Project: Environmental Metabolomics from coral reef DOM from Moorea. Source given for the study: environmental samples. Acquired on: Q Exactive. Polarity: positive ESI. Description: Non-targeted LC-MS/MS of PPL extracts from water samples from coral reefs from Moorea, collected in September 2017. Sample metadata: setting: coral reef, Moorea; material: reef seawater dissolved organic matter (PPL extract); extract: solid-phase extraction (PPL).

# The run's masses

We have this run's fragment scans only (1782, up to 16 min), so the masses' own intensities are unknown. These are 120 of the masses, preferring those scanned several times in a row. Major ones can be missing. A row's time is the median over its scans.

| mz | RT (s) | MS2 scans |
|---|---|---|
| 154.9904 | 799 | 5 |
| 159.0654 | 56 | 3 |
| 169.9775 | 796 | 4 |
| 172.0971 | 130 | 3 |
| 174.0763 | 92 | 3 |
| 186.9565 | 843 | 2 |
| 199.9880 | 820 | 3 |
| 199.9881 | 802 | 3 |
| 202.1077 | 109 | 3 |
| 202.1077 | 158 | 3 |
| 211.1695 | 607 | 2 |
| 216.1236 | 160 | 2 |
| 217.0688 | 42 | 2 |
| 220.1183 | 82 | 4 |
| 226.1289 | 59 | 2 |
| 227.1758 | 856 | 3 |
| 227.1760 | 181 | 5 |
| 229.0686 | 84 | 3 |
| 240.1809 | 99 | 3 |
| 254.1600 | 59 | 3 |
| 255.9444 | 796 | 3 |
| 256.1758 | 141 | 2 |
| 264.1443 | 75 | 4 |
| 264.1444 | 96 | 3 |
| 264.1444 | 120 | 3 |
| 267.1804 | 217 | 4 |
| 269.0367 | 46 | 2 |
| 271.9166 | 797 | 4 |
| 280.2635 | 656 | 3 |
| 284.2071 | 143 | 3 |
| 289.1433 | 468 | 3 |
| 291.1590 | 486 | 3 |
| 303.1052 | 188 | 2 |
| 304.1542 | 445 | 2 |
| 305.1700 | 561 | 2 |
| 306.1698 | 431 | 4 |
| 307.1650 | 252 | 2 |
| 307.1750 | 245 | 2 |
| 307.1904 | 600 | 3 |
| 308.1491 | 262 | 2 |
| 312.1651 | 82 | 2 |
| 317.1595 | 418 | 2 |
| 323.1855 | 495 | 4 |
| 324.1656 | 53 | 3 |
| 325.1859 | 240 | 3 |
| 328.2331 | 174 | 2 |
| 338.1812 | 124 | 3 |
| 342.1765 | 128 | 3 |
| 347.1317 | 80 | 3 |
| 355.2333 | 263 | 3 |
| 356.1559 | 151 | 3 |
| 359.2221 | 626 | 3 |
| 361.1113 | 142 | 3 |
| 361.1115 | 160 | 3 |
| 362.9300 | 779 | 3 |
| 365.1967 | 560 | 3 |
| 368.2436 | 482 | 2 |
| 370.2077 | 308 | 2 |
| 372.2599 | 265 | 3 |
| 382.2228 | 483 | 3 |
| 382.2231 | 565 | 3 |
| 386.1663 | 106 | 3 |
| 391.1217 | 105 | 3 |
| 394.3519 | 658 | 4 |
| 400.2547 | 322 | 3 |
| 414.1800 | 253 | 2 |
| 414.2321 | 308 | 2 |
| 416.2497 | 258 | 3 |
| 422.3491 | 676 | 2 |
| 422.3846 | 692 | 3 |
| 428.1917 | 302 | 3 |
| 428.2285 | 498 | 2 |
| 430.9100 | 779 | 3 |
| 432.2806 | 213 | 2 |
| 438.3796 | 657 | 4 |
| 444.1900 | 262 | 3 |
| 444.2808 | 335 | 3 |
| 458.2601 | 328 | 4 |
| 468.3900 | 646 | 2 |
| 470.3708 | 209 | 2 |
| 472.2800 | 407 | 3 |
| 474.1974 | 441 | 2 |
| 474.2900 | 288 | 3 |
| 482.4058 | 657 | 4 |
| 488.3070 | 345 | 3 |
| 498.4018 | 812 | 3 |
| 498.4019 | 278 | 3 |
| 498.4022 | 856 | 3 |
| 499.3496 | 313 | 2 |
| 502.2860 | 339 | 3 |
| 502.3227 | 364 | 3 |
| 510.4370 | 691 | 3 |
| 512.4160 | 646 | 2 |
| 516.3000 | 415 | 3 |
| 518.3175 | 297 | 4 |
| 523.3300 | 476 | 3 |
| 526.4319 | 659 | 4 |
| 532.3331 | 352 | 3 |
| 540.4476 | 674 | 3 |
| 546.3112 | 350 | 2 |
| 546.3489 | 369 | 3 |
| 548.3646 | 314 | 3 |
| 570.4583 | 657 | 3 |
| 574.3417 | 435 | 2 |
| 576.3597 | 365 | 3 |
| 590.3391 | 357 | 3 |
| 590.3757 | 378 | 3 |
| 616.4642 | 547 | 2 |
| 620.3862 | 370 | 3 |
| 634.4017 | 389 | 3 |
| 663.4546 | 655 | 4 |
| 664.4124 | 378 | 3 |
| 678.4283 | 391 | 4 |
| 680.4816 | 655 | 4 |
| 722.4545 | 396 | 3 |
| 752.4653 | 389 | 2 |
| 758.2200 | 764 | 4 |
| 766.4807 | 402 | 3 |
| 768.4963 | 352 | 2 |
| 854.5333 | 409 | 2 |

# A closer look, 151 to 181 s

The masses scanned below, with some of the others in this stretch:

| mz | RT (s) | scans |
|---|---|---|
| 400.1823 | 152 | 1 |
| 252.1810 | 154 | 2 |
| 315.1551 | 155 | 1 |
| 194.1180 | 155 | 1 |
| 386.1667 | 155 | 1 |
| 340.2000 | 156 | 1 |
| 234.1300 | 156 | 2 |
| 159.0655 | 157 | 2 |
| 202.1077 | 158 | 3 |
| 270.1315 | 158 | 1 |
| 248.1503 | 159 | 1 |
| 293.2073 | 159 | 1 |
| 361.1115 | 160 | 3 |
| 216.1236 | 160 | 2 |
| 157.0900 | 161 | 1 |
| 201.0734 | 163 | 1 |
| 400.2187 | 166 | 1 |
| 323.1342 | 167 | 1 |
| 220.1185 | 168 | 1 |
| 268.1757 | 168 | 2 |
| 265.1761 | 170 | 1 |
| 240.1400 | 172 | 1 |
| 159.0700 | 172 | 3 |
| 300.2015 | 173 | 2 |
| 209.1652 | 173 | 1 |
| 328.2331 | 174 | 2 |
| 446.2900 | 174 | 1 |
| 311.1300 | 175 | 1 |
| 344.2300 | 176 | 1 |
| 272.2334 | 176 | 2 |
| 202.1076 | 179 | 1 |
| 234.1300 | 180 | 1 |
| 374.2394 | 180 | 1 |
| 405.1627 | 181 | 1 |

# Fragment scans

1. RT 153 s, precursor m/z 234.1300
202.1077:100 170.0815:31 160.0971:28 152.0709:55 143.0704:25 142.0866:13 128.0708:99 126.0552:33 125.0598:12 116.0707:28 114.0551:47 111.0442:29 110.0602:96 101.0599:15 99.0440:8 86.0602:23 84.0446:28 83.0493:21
No annotation.

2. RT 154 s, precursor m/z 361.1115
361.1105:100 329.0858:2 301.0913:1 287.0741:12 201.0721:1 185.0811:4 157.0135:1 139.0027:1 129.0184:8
Best ion formula, uncertain: C13H22NaO10+. This scan alone may not settle the call.
Peaks:
  361.1105: C13H22NaO10+ (precursor)
  329.0858: C12H18NaO9+ (loss of CH4O)
  301.0913: C13H17O8+
  287.0741: C10H16NaO8+ (loss of C3H6O2)
  185.0811: C9H13O4+ (loss of C4H9NaO6)
  157.0135: C6H5O5+
  129.0184: C5H5O4+

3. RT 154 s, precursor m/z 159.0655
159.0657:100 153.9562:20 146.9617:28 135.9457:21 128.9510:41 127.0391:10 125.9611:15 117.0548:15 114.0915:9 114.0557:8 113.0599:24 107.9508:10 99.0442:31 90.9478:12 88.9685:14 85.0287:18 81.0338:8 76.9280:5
C7H11O4+; most likely C7H10O4 as [M+H]+. No structure assigned.

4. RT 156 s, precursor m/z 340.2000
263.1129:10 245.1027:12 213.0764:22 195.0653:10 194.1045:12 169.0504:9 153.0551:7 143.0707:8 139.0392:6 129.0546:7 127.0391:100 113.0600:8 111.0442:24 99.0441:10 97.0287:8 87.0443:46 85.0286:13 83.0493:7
By mass alone: 139.0392 C7H7O3+, 129.0546 C6H9O3+, 127.0391 C6H7O3+, 113.0600 C6H9O2+, 111.0442 C6H7O2+, 99.0441 C5H7O2+, 97.0287 C5H5O2+, 87.0443 C4H7O2+, 85.0286 C4H5O2+, 83.0493 C5H7O+.

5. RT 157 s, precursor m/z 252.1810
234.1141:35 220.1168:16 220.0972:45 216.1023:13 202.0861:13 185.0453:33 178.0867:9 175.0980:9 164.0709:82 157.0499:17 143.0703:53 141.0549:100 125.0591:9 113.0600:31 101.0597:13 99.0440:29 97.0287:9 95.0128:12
Unassigned.

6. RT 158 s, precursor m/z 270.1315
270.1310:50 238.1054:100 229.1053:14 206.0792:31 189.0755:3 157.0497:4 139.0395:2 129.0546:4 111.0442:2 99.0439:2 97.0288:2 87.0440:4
Best ion formula, uncertain: C11H21NNaO5+.
Peaks:
  270.1310: C11H21NNaO5+ (precursor)
  238.1054: C10H17NNaO4+ (loss of CH4O)
  229.1053: C9H18NaO5+ (loss of C2H3N)
  129.0546: C6H9O3+ (loss of C5H12NNaO2)

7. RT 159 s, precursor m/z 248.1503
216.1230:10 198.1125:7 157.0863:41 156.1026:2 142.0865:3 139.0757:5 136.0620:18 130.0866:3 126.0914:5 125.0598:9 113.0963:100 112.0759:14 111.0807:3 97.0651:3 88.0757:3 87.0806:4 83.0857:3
Neutral losses: CH4O to 216.1230, C3H9NO2 to 157.0863. By mass alone: 157.0863 C8H13O3+, 136.0620 C5H6N5+, 113.0963 C7H13O+, 112.0759 C6H10NO+. Ranked ion formulas (unconfirmed): C11H22NO5+, score 0.34.

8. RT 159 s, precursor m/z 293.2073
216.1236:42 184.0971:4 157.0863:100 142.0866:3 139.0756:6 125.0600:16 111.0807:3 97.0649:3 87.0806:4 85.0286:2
Best ion formula, uncertain: C13H29N2O5+. Another ion of the same compound would help confirm this.
Peaks:
  216.1236: C10H18NO4+
  157.0863: C8H13O3+
  139.0756: C8H11O2+
  125.0600: C7H9O2+
  87.0806: C5H11O+

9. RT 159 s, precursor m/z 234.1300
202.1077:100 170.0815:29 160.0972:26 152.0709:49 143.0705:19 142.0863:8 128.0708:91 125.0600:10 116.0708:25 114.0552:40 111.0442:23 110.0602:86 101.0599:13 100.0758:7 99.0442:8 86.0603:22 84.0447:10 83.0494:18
Not annotated.

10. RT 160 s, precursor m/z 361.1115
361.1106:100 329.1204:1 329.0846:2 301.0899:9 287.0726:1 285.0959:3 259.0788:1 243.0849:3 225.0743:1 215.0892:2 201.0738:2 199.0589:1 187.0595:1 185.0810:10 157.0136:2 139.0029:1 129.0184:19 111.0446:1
C13H22NaO10+; most likely C13H22O10 as [M+Na]+. No structure assigned. This scan alone may not settle the call.
Peaks:
  361.1106: C13H22NaO10+ (precursor)
  329.0846: C12H18NaO9+ (loss of CH4O)
  301.0899: C11H18NaO8+ (loss of C2H4O2)
  259.0788: C9H16NaO7+ (loss of C4H6O3)
  243.0849: C9H16NaO6+ (loss of C4H6O4)
  225.0743: C9H14NaO5+ (loss of C4H8O5)
  215.0892: C8H16NaO5+ (loss of C5H6O5)
  201.0738: C7H14NaO5+ (loss of C6H8O5)
  199.0589: C7H12NaO5+ (loss of C6H10O5)
  187.0595: C8H11O5+ (loss of C5H11NaO5)
  185.0810: C9H13O4+ (loss of C4H9NaO6)
  157.0136: C6H5O5+
  129.0184: C5H5O4+

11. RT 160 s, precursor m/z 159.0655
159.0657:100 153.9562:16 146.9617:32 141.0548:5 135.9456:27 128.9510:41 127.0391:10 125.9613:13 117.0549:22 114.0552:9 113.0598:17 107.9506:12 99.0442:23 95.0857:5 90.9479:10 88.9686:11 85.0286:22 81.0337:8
C7H11O4+; most likely C7H10O4 as [M+H]+. No structure assigned.

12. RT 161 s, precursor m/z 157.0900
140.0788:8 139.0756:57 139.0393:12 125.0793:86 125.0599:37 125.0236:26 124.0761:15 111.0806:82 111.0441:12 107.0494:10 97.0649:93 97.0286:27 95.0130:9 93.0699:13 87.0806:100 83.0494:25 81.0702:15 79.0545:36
No confident match or formula.

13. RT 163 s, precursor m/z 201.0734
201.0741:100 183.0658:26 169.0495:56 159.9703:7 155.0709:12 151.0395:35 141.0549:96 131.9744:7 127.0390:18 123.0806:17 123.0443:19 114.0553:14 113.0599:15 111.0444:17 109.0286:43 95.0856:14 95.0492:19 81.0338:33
Best ion formula, uncertain: C7H14NaO5+.
Peaks:
  201.0741: C7H14NaO5+ (precursor)
  141.0549: C7H9O3+
  127.0390: C6H7O3+
  123.0443: C7H7O2+
  113.0599: C6H9O2+
  111.0444: C6H7O2+
  109.0286: C6H5O2+
  95.0492: C6H7O+
  81.0338: C5H5O+

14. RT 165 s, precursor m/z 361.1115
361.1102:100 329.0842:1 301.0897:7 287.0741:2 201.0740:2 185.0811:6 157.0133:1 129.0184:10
Best ion formula, uncertain: C13H22NaO10+. This scan alone may not settle the call.
Peaks:
  361.1102: C13H22NaO10+ (precursor)
  329.0842: C12H18NaO9+ (loss of CH4O)
  301.0897: C11H18NaO8+ (loss of C2H4O2)
  287.0741: C10H16NaO8+ (loss of C3H6O2)
  201.0740: C7H14NaO5+ (loss of C6H8O5)
  185.0811: C9H13O4+ (loss of C4H9NaO6)
  157.0133: C6H5O5+
  129.0184: C5H5O4+

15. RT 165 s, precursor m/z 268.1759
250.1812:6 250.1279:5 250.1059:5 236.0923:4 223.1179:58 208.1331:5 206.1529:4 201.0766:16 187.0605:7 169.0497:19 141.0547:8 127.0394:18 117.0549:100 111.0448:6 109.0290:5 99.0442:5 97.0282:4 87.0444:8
C11H26NO6+; most likely C11H22O6 as [M+NH4]+. No structure assigned.
Peaks:
  223.1179: C9H19O6+ (loss of C2H7N)
  141.0547: C7H9O3+
  127.0394: C6H7O3+
  117.0549: C5H9O3+
  111.0448: C6H7O2+
  109.0290: C6H5O2+
  99.0442: C5H7O2+
  87.0444: C4H7O2+

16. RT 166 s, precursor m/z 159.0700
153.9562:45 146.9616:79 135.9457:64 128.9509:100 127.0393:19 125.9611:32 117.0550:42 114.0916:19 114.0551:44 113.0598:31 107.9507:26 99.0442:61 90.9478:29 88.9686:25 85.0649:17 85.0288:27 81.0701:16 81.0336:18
Likely inorganic or metal-containing ion. This scan alone may not settle the call.

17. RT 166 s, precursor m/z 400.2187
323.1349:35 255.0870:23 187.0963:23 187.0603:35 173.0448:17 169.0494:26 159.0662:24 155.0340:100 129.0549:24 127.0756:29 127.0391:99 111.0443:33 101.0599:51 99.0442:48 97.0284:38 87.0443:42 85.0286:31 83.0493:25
Best ion formula, uncertain: C16H34NO10+.
Peaks:
  323.1349: C13H23O9+
  187.0963: C9H15O4+
  187.0603: C8H11O5+
  173.0448: C7H9O5+
  169.0494: C8H9O4+
  159.0662: C7H11O4+
  155.0340: C7H7O4+
  129.0549: C6H9O3+
  127.0756: C7H11O2+
  127.0391: C6H7O3+
  111.0443: C6H7O2+
  101.0599: C5H9O2+
  99.0442: C5H7O2+
  97.0284: C5H5O2+
  87.0443: C4H7O2+
  85.0286: C4H5O2+
  83.0493: C5H7O+

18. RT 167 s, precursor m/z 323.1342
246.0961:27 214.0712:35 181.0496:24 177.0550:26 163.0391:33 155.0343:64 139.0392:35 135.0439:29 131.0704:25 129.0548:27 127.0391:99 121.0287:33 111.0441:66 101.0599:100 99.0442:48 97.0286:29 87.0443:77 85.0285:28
Best ion formula, uncertain: C13H23O9+.
Peaks:
  177.0550: C10H9O3+
  163.0391: C9H7O3+
  155.0343: C7H7O4+
  139.0392: C7H7O3+
  135.0439: C8H7O2+
  131.0704: C6H11O3+ (loss of C7H12O6)
  129.0548: C6H9O3+ (loss of C7H14O6)
  127.0391: C6H7O3+ (loss of C7H16O6)
  121.0287: C7H5O2+
  111.0441: C6H7O2+
  101.0599: C5H9O2+
  99.0442: C5H7O2+
  97.0286: C5H5O2+
  87.0443: C4H7O2+
  85.0285: C4H5O2+

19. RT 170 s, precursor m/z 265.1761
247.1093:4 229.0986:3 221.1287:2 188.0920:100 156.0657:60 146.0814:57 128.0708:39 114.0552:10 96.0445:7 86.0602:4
Best ion formula, uncertain: C11H25N2O5+. Another ion of the same compound would help confirm this.
Peaks:
  188.0920: C8H14NO4+
  146.0814: C6H12NO3+ (loss of C5H13NO2)
  128.0708: C6H10NO2+
  114.0552: C5H8NO2+
  96.0445: C5H6NO+

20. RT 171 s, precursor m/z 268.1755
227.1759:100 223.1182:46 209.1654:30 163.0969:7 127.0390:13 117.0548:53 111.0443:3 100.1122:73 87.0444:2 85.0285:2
Best ion formula, uncertain: C11H26NO6+. This scan alone may not settle the call.
Peaks:
  223.1182: C9H19O6+ (loss of C2H7N)
  163.0969: C7H15O4+ (loss of C4H11NO2)
  127.0390: C6H7O3+
  117.0548: C5H9O3+

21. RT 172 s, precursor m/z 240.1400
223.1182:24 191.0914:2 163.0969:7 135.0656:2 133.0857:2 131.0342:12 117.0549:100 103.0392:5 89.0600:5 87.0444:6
No confident match or formula.

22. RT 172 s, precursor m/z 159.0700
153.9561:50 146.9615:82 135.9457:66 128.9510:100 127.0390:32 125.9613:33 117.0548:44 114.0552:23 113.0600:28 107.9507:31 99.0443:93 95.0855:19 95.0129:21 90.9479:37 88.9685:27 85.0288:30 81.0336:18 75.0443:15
Likely inorganic or metal-containing ion. This scan alone may not settle the call.

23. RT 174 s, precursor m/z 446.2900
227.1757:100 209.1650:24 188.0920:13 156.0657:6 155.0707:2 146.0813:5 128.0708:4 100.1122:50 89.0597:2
By mass alone: 156.0657 C7H10NO3+, 100.1122 C6H14N+.

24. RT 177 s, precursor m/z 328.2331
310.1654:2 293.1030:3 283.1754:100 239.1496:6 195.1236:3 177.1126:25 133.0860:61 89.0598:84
[M+NH4]+ of C14H30O7; best candidate, uncertain: CCOCCOCCOCCOCCOCCOCCO. Class: Organooxygen compounds.
Peaks:
  283.1754: C12H27O7+ (loss of C2H7N)
  239.1496: C10H23O6+ (loss of C4H11NO)
  177.1126: C8H17O4+
  133.0860: C6H13O3+
  89.0598: C4H9O2+
Possible structures for C14H30O7 [M+NH4]+ (probability):
  CCOCCOCCOCCOCCOCCOCCO (0.63)
  none of these (0.37)

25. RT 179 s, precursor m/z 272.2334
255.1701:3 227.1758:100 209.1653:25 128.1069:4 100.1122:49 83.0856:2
Neutral losses: C2H7N to 227.1758. Ranked ion formulas (unconfirmed): C14H30N3O2+, score 0.84. The first would be C14H29N3O2 as [M+H]+. If C14H30N3O2+: fragment formulas: 227.1758 C12H23N2O2+, 209.1653 C12H21N2O+, 100.1122 C6H14N+.

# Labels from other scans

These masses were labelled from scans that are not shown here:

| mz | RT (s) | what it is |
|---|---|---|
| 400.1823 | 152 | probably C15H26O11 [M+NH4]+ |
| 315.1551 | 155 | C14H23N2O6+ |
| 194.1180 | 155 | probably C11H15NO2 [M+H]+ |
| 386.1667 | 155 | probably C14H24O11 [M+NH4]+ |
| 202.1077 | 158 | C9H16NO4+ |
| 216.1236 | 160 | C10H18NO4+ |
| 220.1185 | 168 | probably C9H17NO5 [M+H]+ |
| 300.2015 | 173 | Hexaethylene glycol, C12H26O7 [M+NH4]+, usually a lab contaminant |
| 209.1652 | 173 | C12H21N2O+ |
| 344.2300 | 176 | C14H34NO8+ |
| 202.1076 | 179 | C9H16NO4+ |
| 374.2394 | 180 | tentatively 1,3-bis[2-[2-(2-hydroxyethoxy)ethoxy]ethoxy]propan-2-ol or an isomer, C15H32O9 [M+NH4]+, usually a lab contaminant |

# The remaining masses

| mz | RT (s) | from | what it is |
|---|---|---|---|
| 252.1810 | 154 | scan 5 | no label |
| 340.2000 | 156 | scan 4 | no label |
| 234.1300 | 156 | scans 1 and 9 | no label |
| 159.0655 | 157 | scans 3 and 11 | probably C7H10O4 [M+H]+ |
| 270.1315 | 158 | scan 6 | tentatively C11H21NNaO5+ |
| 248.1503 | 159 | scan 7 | no label |
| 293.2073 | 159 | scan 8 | tentatively C13H29N2O5+ |
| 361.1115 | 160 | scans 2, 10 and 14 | probably C13H22O10 [M+Na]+ |
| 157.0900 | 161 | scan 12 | no label |
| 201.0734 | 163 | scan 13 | tentatively C7H14NaO5+ |
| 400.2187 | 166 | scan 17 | tentatively C16H34NO10+ |
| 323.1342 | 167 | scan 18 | tentatively C13H23O9+ |
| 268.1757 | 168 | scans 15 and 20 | probably C11H22O6 [M+NH4]+ |
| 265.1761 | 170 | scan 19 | tentatively C11H25N2O5+ |
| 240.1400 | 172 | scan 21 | no label |
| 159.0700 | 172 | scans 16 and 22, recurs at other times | probably an inorganic or metal-containing ion (perhaps background, or a peak's tail) |
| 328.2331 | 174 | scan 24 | tentatively CCOCCOCCOCCOCCOCCOCCO, C14H30O7 [M+NH4]+, usually a lab contaminant |
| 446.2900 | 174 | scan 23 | no label |
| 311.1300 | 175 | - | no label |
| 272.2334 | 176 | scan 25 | no label |
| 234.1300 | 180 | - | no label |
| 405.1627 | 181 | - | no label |